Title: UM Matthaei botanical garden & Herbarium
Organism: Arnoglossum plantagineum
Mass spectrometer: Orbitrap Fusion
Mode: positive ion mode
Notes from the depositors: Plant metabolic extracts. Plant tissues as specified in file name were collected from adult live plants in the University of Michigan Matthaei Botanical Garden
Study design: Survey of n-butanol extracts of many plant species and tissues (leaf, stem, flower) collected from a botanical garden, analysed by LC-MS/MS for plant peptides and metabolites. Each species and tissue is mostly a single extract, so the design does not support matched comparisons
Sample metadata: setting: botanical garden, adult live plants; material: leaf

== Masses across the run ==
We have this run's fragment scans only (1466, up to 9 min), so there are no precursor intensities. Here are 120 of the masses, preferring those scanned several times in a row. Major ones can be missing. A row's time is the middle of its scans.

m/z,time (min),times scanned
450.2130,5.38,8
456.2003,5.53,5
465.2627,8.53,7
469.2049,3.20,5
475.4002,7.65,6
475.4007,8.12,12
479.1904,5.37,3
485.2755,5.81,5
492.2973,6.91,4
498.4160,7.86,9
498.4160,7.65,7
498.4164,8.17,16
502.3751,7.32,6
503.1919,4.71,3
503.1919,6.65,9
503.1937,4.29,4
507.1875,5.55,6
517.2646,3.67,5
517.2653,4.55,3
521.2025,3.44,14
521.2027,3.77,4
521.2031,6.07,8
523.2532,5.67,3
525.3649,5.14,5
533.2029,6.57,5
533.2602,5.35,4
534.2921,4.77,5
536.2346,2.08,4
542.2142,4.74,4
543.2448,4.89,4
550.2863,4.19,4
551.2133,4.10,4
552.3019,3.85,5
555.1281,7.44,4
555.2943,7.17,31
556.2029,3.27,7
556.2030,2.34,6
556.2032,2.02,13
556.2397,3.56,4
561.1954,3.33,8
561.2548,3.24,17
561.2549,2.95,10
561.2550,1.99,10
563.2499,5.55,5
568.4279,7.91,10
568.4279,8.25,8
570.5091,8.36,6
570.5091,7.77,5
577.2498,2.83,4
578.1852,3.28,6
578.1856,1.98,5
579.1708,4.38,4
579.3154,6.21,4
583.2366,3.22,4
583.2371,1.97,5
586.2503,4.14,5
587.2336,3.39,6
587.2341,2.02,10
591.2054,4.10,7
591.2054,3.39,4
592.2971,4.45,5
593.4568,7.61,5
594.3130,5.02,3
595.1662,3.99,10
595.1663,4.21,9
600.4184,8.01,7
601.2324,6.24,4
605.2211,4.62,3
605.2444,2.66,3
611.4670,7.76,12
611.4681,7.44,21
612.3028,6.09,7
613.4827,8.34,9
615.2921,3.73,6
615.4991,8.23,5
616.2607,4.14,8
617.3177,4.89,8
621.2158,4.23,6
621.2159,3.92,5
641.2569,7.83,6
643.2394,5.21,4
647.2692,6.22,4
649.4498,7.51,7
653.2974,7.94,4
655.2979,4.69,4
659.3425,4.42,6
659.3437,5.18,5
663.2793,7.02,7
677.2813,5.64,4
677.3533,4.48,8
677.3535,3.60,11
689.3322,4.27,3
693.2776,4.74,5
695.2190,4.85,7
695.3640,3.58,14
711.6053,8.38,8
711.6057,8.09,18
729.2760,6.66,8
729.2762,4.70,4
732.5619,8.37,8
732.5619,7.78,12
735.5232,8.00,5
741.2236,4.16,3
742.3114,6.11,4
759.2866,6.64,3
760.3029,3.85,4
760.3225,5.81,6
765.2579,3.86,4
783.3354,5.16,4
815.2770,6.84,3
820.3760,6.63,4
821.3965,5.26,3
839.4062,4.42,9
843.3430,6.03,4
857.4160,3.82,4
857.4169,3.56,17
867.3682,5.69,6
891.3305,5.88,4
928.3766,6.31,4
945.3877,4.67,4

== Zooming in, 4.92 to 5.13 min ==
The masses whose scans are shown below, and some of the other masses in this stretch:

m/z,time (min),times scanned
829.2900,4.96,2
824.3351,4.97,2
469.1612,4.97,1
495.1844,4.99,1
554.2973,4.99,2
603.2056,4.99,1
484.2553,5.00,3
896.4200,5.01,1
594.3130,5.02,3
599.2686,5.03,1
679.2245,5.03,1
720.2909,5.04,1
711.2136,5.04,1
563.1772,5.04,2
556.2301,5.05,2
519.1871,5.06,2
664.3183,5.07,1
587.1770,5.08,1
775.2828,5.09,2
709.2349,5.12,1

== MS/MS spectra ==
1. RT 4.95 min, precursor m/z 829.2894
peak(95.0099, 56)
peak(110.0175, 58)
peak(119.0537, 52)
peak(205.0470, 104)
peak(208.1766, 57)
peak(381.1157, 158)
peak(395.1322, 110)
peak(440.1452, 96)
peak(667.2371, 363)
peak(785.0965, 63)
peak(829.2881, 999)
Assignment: C39H50NaO18+; most likely C39H50O18 as [M+Na]+. No structure assigned.
Assigned peaks: m/z 95.0099 C3H4NaO2+; m/z 205.0470 C9H10NaO4+; m/z 381.1157 C16H22NaO9+; m/z 667.2371 C33H40NaO13+; m/z 829.2881 precursor
Structure candidates for C39H50O18 [M+Na]+, most likely first: COc1cc(C2OCC3C(c4cc(OC)c(OC(CO)C(O)c5cc(OC)c(OC6OC(CO)C(O)C(O)C6O)c(OC)c5)c(OC)c4)OCC23)cc(OC)c1O, p=29%; COc1cc(C(O)C(CO)Oc2c(OC)cc(C3OCC4C(c5cc(OC)c(OC6OC(CO)C(O)C(O)C6O)c(OC)c5)OCC34)cc2OC)cc(OC)c1O, p=7%; COc1cc(C2OCC3C(c4cc(OC)c(OC(CO)C(O)c5ccc(OC)c(OC6OC(CO)C(O)C(O)C6O)c5OC)c(OC)c4)OCC23)cc(OC)c1O (in silico), p=3%; other, p=61%

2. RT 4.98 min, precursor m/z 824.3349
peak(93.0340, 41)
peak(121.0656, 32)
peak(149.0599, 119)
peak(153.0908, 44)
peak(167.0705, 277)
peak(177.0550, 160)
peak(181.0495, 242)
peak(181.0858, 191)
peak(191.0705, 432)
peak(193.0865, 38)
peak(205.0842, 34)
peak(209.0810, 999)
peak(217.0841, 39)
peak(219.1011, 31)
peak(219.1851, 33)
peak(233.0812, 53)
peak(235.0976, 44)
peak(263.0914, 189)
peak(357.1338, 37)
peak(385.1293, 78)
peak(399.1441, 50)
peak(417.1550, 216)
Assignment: Comes out with scan 1, and the two masses fit one molecule, C39H50O18, as [M+Na]+ there and [M+NH4]+ here. So this ion is probably C39H54NO18+.
Assigned peaks: m/z 93.0340 C6H5O+; m/z 149.0599 C9H9O2+; m/z 153.0908 C9H13O2+; m/z 167.0705 C9H11O3+; m/z 177.0550 C10H9O3+; m/z 181.0495 C9H9O4+; m/z 181.0858 C10H13O3+; m/z 191.0705 C11H11O3+; m/z 209.0810 C11H13O4+; m/z 233.0812 C13H13O4+; m/z 235.0976 C13H15O4+; m/z 263.0914 C14H15O5+; m/z 385.1293 C21H21O7+; m/z 399.1441 C22H23O7+; m/z 417.1550 C22H25O8+
Structure candidates for C39H50O18 [M+NH4]+, most likely first: COc1cc(C2OCC3C(c4cc(OC)c(OC(CO)C(O)c5cc(OC)c(OC6OC(CO)C(O)C(O)C6O)c(OC)c5)c(OC)c4)OCC23)cc(OC)c1O, p=9%; COc1cc(C(O)C(CO)Oc2c(OC)cc(C3OCC4C(c5cc(OC)c(OC6OC(CO)C(O)C(O)C6O)c(OC)c5)OCC34)cc2OC)cc(OC)c1O, p=7%; other, p=84%

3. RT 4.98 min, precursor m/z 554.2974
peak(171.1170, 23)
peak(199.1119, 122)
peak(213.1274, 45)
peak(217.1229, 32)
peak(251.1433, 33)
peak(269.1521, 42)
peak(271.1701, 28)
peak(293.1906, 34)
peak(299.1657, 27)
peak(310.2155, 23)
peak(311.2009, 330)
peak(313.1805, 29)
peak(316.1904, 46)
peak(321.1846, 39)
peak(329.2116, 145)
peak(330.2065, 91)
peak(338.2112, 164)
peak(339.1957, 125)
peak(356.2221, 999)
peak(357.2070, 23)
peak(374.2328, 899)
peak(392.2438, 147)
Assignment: Best ion formula, uncertain: C28H44NO10+.
Assigned peaks: m/z 199.1119 C14H15O+; m/z 213.1274 C15H17O+; m/z 311.2009 C21H27O2+; m/z 316.1904 C19H26NO3+; m/z 329.2116 C21H29O3+; m/z 330.2065 C20H28NO3+; m/z 356.2221 C22H30NO3+; m/z 374.2328 C22H32NO4+; m/z 392.2438 C22H34NO5+

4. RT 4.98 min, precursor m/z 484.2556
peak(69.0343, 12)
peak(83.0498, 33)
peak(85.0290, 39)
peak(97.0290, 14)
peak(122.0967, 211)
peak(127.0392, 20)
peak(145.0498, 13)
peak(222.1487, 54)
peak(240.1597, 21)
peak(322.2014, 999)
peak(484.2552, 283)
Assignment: C24H38NO9+; most likely C24H37NO9 as [M+H]+. No structure assigned.
Assigned peaks: m/z 122.0967 C8H12N+; m/z 222.1487 C13H20NO2+; m/z 322.2014 C18H28NO4+; m/z 484.2552 precursor

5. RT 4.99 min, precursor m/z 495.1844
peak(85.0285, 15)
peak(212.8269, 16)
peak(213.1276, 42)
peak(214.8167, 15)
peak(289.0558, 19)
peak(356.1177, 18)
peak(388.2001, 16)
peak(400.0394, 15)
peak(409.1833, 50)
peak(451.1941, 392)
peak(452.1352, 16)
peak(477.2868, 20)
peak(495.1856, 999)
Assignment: Best ion formula, uncertain: C22H32NaO11+.
Assigned peaks: m/z 213.1276 C15H17O+; m/z 289.0558 C11H13O9+; m/z 409.1833 C19H30NaO8+; m/z 451.1941 C21H32NaO9+; m/z 495.1856 precursor

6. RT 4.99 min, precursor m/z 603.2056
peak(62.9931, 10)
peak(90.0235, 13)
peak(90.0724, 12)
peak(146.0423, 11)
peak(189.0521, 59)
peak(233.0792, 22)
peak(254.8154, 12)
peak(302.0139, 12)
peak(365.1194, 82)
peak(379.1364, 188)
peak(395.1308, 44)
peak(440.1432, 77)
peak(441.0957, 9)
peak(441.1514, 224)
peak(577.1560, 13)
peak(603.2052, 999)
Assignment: Best ion formula, uncertain: C28H36NaO13+. A better scan would help confirm this.
Assigned peaks: m/z 189.0521 C9H10NaO3+; m/z 233.0792 C11H14NaO4+; m/z 365.1194 C16H22NaO8+; m/z 379.1364 C17H24NaO8+; m/z 395.1308 C17H24NaO9+; m/z 440.1432 C22H25NaO8+•; m/z 441.1514 C22H26NaO8+; m/z 603.2052 precursor

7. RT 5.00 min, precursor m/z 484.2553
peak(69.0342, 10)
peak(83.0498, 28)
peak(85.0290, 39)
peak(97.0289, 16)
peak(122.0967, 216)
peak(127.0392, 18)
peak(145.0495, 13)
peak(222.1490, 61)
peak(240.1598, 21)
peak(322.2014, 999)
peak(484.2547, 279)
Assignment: C24H38NO9+; most likely C24H37NO9 as [M+H]+. No structure assigned.
Assigned peaks: m/z 122.0967 C8H12N+; m/z 222.1490 C13H20NO2+; m/z 322.2014 C18H28NO4+; m/z 484.2547 precursor

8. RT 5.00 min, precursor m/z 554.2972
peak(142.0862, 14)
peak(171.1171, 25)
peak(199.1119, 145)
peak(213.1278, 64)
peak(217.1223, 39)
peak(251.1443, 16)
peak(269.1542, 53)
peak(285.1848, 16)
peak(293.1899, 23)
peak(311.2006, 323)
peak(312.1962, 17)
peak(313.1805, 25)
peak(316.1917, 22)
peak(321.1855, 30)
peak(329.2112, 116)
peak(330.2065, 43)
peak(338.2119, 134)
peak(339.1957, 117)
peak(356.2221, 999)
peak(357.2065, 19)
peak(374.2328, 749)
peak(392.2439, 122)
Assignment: Best ion formula, uncertain: C28H44NO10+.
Assigned peaks: m/z 199.1119 C14H15O+; m/z 213.1278 C15H17O+; m/z 269.1542 C18H21O2+; m/z 311.2006 C21H27O2+; m/z 329.2112 C21H29O3+; m/z 330.2065 C20H28NO3+; m/z 356.2221 C22H30NO3+; m/z 374.2328 C22H32NO4+; m/z 392.2439 C22H34NO5+

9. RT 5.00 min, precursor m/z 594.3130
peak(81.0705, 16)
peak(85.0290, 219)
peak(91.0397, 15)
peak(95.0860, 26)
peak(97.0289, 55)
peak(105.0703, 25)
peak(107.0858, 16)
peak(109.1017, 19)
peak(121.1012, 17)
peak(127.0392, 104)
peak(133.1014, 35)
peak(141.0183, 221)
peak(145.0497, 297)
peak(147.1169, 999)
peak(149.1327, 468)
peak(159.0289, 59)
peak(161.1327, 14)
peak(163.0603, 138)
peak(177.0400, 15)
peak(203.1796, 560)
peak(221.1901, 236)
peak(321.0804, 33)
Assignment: Best ion formula, uncertain: C27H48NO13+.
Assigned peaks: m/z 85.0290 C4H5O2+; m/z 97.0289 C5H5O2+; m/z 127.0392 C6H7O3+; m/z 141.0183 C6H5O4+; m/z 145.0497 C6H9O4+; m/z 147.1169 C11H15+; m/z 149.1327 C11H17+; m/z 159.0289 C6H7O5+; m/z 163.0603 C6H11O5+; m/z 203.1796 C15H23+; m/z 221.1901 C15H25O+

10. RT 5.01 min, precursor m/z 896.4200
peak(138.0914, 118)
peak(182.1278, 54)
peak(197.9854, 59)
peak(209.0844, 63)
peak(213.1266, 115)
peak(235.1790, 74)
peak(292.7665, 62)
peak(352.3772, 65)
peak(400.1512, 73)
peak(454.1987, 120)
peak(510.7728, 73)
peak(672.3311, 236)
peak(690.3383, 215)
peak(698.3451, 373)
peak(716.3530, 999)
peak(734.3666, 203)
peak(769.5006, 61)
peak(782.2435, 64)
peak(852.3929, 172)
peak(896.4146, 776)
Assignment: Neutral losses: C6H10O5 to 734.3666. Fragments with one fitting formula: 138.0914 C8H12NO+. Formula: undetermined. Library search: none.

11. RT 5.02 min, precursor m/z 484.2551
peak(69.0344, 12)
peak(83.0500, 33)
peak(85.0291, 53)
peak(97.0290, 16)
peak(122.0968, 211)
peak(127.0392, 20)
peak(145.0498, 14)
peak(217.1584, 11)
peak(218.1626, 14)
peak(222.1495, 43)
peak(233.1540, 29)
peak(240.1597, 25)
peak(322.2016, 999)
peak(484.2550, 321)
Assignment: C24H38NO9+; most likely C24H37NO9 as [M+H]+. No structure assigned.
Assigned peaks: m/z 85.0291 C4H5O2+; m/z 122.0968 C8H12N+; m/z 222.1495 C13H20NO2+; m/z 322.2016 C18H28NO4+; m/z 484.2550 precursor

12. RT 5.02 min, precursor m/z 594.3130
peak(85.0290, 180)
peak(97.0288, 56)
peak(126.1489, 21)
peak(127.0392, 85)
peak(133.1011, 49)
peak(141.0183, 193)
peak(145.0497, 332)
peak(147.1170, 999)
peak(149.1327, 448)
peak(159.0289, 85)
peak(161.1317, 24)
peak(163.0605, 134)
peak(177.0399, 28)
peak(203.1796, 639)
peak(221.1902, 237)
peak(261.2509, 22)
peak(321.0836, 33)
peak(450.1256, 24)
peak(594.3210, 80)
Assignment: Best ion formula, uncertain: C27H48NO13+.
Assigned peaks: m/z 85.0290 C4H5O2+; m/z 97.0288 C5H5O2+; m/z 127.0392 C6H7O3+; m/z 133.1011 C10H13+; m/z 141.0183 C6H5O4+; m/z 145.0497 C6H9O4+; m/z 147.1170 C11H15+; m/z 149.1327 C11H17+; m/z 159.0289 C6H7O5+; m/z 163.0605 C6H11O5+; m/z 203.1796 C15H23+; m/z 221.1902 C15H25O+

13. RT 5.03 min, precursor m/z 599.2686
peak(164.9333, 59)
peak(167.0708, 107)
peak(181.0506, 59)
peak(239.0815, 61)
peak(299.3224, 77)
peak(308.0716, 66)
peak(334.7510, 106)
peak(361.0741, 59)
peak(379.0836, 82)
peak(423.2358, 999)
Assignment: C27H44NaO13+; most likely C27H44O13 as [M+Na]+. No structure assigned. A better scan would help confirm this.
Assigned peaks: m/z 167.0708 C9H11O3+; m/z 181.0506 C9H9O4+; m/z 361.0741 C12H18NaO11+; m/z 379.0836 C12H20NaO12+; m/z 423.2358 C21H36NaO7+

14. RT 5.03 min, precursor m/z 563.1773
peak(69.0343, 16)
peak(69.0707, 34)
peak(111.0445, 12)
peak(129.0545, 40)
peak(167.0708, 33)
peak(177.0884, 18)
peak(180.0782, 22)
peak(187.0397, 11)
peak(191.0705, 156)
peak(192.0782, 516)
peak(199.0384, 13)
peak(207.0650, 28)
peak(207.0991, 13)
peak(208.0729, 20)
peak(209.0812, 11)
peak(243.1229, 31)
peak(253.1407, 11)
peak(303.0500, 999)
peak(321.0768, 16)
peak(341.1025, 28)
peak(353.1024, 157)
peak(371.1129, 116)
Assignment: Best ion formula, uncertain: C27H31O13+.
Assigned peaks: m/z 129.0545 C6H9O3+; m/z 191.0705 C11H11O3+; m/z 192.0782 C11H12O3+•; m/z 303.0500 C15H11O7+; m/z 353.1024 C20H17O6+; m/z 371.1129 C20H19O7+
Structure candidates for C27H30O13 [M+H]+, most likely first: CCCCCC(=O)OCC1OC(Oc2c(-c3ccc(O)c(O)c3)oc3cc(O)cc(O)c3c2=O)C(O)C(O)C1O, p=36%; O=c1c(OC2CC(O)CC(CO)O2)c(-c2ccc(O)cc2)oc2cc(O)c(OC3CC(O)CC(CO)O3)c(O)c12, p=14%; other, p=50%

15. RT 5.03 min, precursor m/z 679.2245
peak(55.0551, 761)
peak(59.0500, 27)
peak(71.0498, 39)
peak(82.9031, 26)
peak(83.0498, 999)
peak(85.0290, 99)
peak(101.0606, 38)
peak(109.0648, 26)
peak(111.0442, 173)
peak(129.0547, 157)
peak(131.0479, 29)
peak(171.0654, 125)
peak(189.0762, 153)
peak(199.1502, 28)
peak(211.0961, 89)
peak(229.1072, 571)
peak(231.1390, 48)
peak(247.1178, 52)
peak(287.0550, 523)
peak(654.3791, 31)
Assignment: Best ion formula, uncertain: C32H39O16+.
Assigned peaks: m/z 55.0551 C4H7+; m/z 83.0498 C5H7O+; m/z 85.0290 C4H5O2+; m/z 111.0442 C6H7O2+; m/z 129.0547 C6H9O3+; m/z 171.0654 C8H11O4+; m/z 189.0762 C8H13O5+; m/z 211.0961 C11H15O4+; m/z 229.1072 C11H17O5+; m/z 231.1390 C15H19O2+; m/z 247.1178 C11H19O6+; m/z 287.0550 C15H11O6+

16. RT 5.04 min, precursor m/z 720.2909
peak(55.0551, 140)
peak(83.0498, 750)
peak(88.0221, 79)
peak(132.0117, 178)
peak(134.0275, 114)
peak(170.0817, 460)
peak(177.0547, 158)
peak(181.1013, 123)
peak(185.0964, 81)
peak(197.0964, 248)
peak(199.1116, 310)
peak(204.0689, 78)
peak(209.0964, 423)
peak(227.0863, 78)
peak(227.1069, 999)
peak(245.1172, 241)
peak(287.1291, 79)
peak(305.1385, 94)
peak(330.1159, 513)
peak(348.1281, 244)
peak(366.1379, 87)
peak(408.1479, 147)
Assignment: Fragments with one fitting formula: 170.0817 C8H12NO3+, 83.0498 C5H7O+. Formula: undetermined. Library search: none.

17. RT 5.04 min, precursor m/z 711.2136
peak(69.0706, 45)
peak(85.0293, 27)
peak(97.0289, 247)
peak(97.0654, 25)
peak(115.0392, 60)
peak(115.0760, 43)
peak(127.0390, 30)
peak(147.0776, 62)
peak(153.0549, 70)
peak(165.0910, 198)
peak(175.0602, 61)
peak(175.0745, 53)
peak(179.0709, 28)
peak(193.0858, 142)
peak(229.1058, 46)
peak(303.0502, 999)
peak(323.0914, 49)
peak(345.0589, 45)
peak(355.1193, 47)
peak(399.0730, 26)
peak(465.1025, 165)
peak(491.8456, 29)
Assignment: C32H39O18+; most likely C32H38O18 as [M+H]+. No structure assigned. Class: Flavonoids.
Assigned peaks: m/z 69.0706 C5H9+; m/z 97.0289 C5H5O2+; m/z 115.0392 C5H7O3+; m/z 115.0760 C6H11O2+; m/z 153.0549 C8H9O3+; m/z 165.0910 C10H13O2+; m/z 175.0602 C7H11O5+; m/z 193.0858 C11H13O3+; m/z 303.0502 C15H11O7+; m/z 323.0914 C19H15O5+; m/z 355.1193 C20H19O6+; m/z 465.1025 C21H21O12+

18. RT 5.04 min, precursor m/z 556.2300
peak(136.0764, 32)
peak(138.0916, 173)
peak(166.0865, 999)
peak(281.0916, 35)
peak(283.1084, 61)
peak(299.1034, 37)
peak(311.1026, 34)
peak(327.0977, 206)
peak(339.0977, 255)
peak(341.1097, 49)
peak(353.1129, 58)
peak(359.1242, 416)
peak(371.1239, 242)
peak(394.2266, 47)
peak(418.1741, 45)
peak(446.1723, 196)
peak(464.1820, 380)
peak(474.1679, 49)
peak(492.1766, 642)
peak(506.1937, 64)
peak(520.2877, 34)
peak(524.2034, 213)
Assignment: C28H34N3O9+; most likely C28H33N3O9 as [M+H]+. No structure assigned.
Assigned peaks: m/z 138.0916 C8H12NO+; m/z 166.0865 C9H12NO2+; m/z 283.1084 C16H15N2O3+; m/z 327.0977 C17H15N2O5+; m/z 339.0977 C18H15N2O5+; m/z 353.1129 C19H17N2O5+; m/z 359.1242 C18H19N2O6+; m/z 371.1239 C19H19N2O6+; m/z 446.1723 C25H24N3O5+; m/z 464.1820 C25H26N3O6+; m/z 492.1766 C26H26N3O7+; m/z 506.1937 C27H28N3O7+; m/z 524.2034 C27H30N3O8+

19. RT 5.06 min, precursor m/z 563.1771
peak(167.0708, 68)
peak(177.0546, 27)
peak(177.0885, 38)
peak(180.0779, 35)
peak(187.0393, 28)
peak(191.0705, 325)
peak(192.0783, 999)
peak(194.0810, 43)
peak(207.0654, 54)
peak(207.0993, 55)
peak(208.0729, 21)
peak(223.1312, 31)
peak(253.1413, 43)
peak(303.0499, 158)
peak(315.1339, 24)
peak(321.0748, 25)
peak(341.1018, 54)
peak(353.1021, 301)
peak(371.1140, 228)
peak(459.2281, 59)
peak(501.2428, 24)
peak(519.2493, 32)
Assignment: C27H31O13+; most likely C27H30O13 as [M+H]+. No structure assigned.
Assigned peaks: m/z 167.0708 C9H11O3+; m/z 191.0705 C11H11O3+; m/z 192.0783 C11H12O3+•; m/z 207.0654 C11H11O4+; m/z 303.0499 C15H11O7+; m/z 341.1018 C19H17O6+; m/z 353.1021 C20H17O6+; m/z 371.1140 C20H19O7+

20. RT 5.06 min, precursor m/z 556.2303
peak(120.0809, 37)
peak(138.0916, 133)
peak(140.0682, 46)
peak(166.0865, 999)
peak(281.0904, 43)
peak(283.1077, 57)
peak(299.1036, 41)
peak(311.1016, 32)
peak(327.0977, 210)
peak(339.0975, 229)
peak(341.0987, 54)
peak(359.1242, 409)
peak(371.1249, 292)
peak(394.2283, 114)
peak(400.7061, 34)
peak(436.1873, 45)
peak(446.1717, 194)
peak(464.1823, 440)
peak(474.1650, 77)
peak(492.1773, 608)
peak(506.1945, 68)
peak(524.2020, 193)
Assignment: C28H34N3O9+; most likely C28H33N3O9 as [M+H]+. No structure assigned.
Assigned peaks: m/z 138.0916 C8H12NO+; m/z 166.0865 C9H12NO2+; m/z 283.1077 C16H15N2O3+; m/z 299.1036 C16H15N2O4+; m/z 327.0977 C17H15N2O5+; m/z 339.0975 C18H15N2O5+; m/z 341.0987 C14H17N2O8+; m/z 359.1242 C18H19N2O6+; m/z 371.1249 C19H19N2O6+; m/z 436.1873 C24H26N3O5+; m/z 446.1717 C25H24N3O5+; m/z 464.1823 C25H26N3O6+; m/z 474.1650 C26H24N3O6+; m/z 492.1773 C26H26N3O7+; m/z 506.1945 C27H28N3O7+; m/z 524.2020 C27H30N3O8+

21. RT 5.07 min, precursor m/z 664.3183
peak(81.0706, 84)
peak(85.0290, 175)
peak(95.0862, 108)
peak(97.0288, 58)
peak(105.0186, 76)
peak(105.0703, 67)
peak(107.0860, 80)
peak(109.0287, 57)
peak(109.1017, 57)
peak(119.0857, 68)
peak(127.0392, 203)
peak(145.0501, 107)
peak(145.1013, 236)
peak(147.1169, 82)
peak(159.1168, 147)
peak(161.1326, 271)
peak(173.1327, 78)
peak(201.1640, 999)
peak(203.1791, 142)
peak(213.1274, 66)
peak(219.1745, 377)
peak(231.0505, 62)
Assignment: C30H50NO15+; most likely C30H46O15 as [M+NH4]+. No structure assigned. Class: Prenol lipids.
Assigned peaks: m/z 81.0706 C6H9+; m/z 85.0290 C4H5O2+; m/z 95.0862 C7H11+; m/z 97.0288 C5H5O2+; m/z 105.0186 C3H5O4+; m/z 105.0703 C8H9+; m/z 107.0860 C8H11+; m/z 109.0287 C6H5O2+; m/z 109.1017 C8H13+; m/z 119.0857 C9H11+; m/z 127.0392 C6H7O3+; m/z 145.0501 C6H9O4+; m/z 145.1013 C11H13+; m/z 147.1169 C11H15+; m/z 159.1168 C12H15+; m/z 161.1326 C12H17+; m/z 173.1327 C13H17+; m/z 201.1640 C15H21+; m/z 203.1791 C15H23+; m/z 213.1274 C15H17O+; m/z 219.1745 C15H23O+; m/z 231.0505 C9H11O7+

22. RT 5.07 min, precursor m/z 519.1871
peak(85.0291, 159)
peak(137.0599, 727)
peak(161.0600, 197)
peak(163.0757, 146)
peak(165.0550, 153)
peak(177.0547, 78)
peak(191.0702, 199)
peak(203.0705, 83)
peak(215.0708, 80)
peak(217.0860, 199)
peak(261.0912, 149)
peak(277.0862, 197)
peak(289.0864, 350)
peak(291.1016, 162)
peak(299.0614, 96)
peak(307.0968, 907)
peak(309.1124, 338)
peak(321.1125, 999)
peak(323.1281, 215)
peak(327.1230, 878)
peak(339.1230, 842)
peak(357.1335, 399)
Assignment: Composition C26H31O11+; not identified further.
Assigned peaks: m/z 85.0291 C4H5O2+; m/z 137.0599 C8H9O2+; m/z 161.0600 C10H9O2+; m/z 163.0757 C10H11O2+; m/z 165.0550 C9H9O3+; m/z 177.0547 C10H9O3+; m/z 191.0702 C11H11O3+; m/z 203.0705 C12H11O3+; m/z 215.0708 C13H11O3+; m/z 217.0860 C13H13O3+; m/z 261.0912 C18H13O2+; m/z 277.0862 C18H13O3+; m/z 291.1016 C19H15O3+; m/z 299.0614 C9H15O11+; m/z 307.0968 C19H15O4+; m/z 309.1124 C19H17O4+; m/z 321.1125 C20H17O4+; m/z 323.1281 C20H19O4+; m/z 327.1230 C19H19O5+; m/z 339.1230 C20H19O5+; m/z 357.1335 C20H21O6+

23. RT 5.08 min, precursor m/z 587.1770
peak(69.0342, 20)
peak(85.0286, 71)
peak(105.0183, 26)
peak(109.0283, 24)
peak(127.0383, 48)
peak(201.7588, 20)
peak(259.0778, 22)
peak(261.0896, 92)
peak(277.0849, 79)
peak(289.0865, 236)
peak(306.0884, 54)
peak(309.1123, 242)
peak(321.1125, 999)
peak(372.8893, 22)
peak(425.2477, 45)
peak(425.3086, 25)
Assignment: Composition C29H31O13+; not identified further.
Assigned peaks: m/z 85.0286 C4H5O2+; m/z 127.0383 C6H7O3+; m/z 277.0849 C18H13O3+; m/z 289.0865 C19H13O3+; m/z 309.1123 C19H17O4+; m/z 321.1125 C20H17O4+

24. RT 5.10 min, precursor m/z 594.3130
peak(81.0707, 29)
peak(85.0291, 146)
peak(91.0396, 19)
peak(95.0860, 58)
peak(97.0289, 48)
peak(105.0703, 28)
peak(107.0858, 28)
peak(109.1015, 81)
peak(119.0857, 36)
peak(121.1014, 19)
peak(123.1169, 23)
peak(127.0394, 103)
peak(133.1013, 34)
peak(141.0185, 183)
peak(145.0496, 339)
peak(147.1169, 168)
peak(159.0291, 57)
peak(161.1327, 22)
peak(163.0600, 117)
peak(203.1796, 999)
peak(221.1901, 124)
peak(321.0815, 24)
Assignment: Elutes with scan 13, and the two masses fit one molecule, C27H44O13, as [M+Na]+ there and [M+NH4]+ here. The ion is then C27H48NO13+.
Assigned peaks: m/z 85.0291 C4H5O2+; m/z 95.0860 C7H11+; m/z 97.0289 C5H5O2+; m/z 109.1015 C8H13+; m/z 127.0394 C6H7O3+; m/z 141.0185 C6H5O4+; m/z 145.0496 C6H9O4+; m/z 147.1169 C11H15+; m/z 159.0291 C6H7O5+; m/z 163.0600 C6H11O5+; m/z 203.1796 C15H23+; m/z 221.1901 C15H25O+

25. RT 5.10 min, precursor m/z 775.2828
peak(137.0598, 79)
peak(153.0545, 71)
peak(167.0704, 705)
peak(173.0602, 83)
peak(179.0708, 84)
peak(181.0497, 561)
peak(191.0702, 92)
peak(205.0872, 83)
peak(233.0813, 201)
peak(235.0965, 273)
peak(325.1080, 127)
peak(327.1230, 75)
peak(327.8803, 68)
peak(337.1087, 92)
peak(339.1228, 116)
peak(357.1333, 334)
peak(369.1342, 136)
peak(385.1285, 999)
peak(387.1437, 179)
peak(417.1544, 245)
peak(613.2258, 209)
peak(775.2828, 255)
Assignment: Composition C38H47O17+; not identified further.
Assigned peaks: m/z 137.0598 C8H9O2+; m/z 153.0545 C8H9O3+; m/z 167.0704 C9H11O3+; m/z 173.0602 C11H9O2+; m/z 179.0708 C10H11O3+; m/z 181.0497 C9H9O4+; m/z 191.0702 C11H11O3+; m/z 233.0813 C13H13O4+; m/z 235.0965 C13H15O4+; m/z 325.1080 C19H17O5+; m/z 327.1230 C19H19O5+; m/z 337.1087 C20H17O5+; m/z 339.1228 C20H19O5+; m/z 357.1333 C20H21O6+; m/z 369.1342 C21H21O6+; m/z 385.1285 C21H21O7+; m/z 387.1437 C21H23O7+; m/z 417.1544 C22H25O8+; m/z 613.2258 C32H37O12+; m/z 775.2828 precursor

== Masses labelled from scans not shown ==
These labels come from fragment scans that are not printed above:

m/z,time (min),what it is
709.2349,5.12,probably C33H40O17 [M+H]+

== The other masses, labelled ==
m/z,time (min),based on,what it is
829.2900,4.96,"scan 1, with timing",probably [M+Na]+ of the molecule that gives 824.3351 (C39H50O18)
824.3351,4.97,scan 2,probably C39H50O18 [M+NH4]+
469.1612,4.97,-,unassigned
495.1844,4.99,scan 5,tentatively C22H32NaO11+
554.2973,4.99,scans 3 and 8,tentatively C28H44NO10+
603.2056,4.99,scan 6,tentatively C28H36NaO13+
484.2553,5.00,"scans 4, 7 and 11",probably C24H37NO9 [M+H]+
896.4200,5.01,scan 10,unassigned
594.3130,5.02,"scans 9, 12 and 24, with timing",probably [M+NH4]+ of the molecule that gives 599.2686 (C27H44O13)
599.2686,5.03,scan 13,probably C27H44O13 [M+Na]+
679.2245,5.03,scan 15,tentatively C32H39O16+
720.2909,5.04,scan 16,unassigned
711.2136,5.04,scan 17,probably C32H38O18 [M+H]+
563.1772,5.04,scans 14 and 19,probably C27H30O13 [M+H]+
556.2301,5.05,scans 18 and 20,probably C28H33N3O9 [M+H]+
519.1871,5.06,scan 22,C26H31O11+
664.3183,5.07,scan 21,probably C30H46O15 [M+NH4]+
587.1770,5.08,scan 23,C29H31O13+
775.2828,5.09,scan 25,C38H47O17+

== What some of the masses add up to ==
- At 4.97 min, 2 masses probably come from one molecule, C39H50O18: 824.3351 [M+NH4]+ and 829.2900 [M+Na]+.
- At 5.03 min, 2 masses probably come from one molecule, C27H44O13: 599.2686 [M+Na]+ and 594.3130 [M+NH4]+.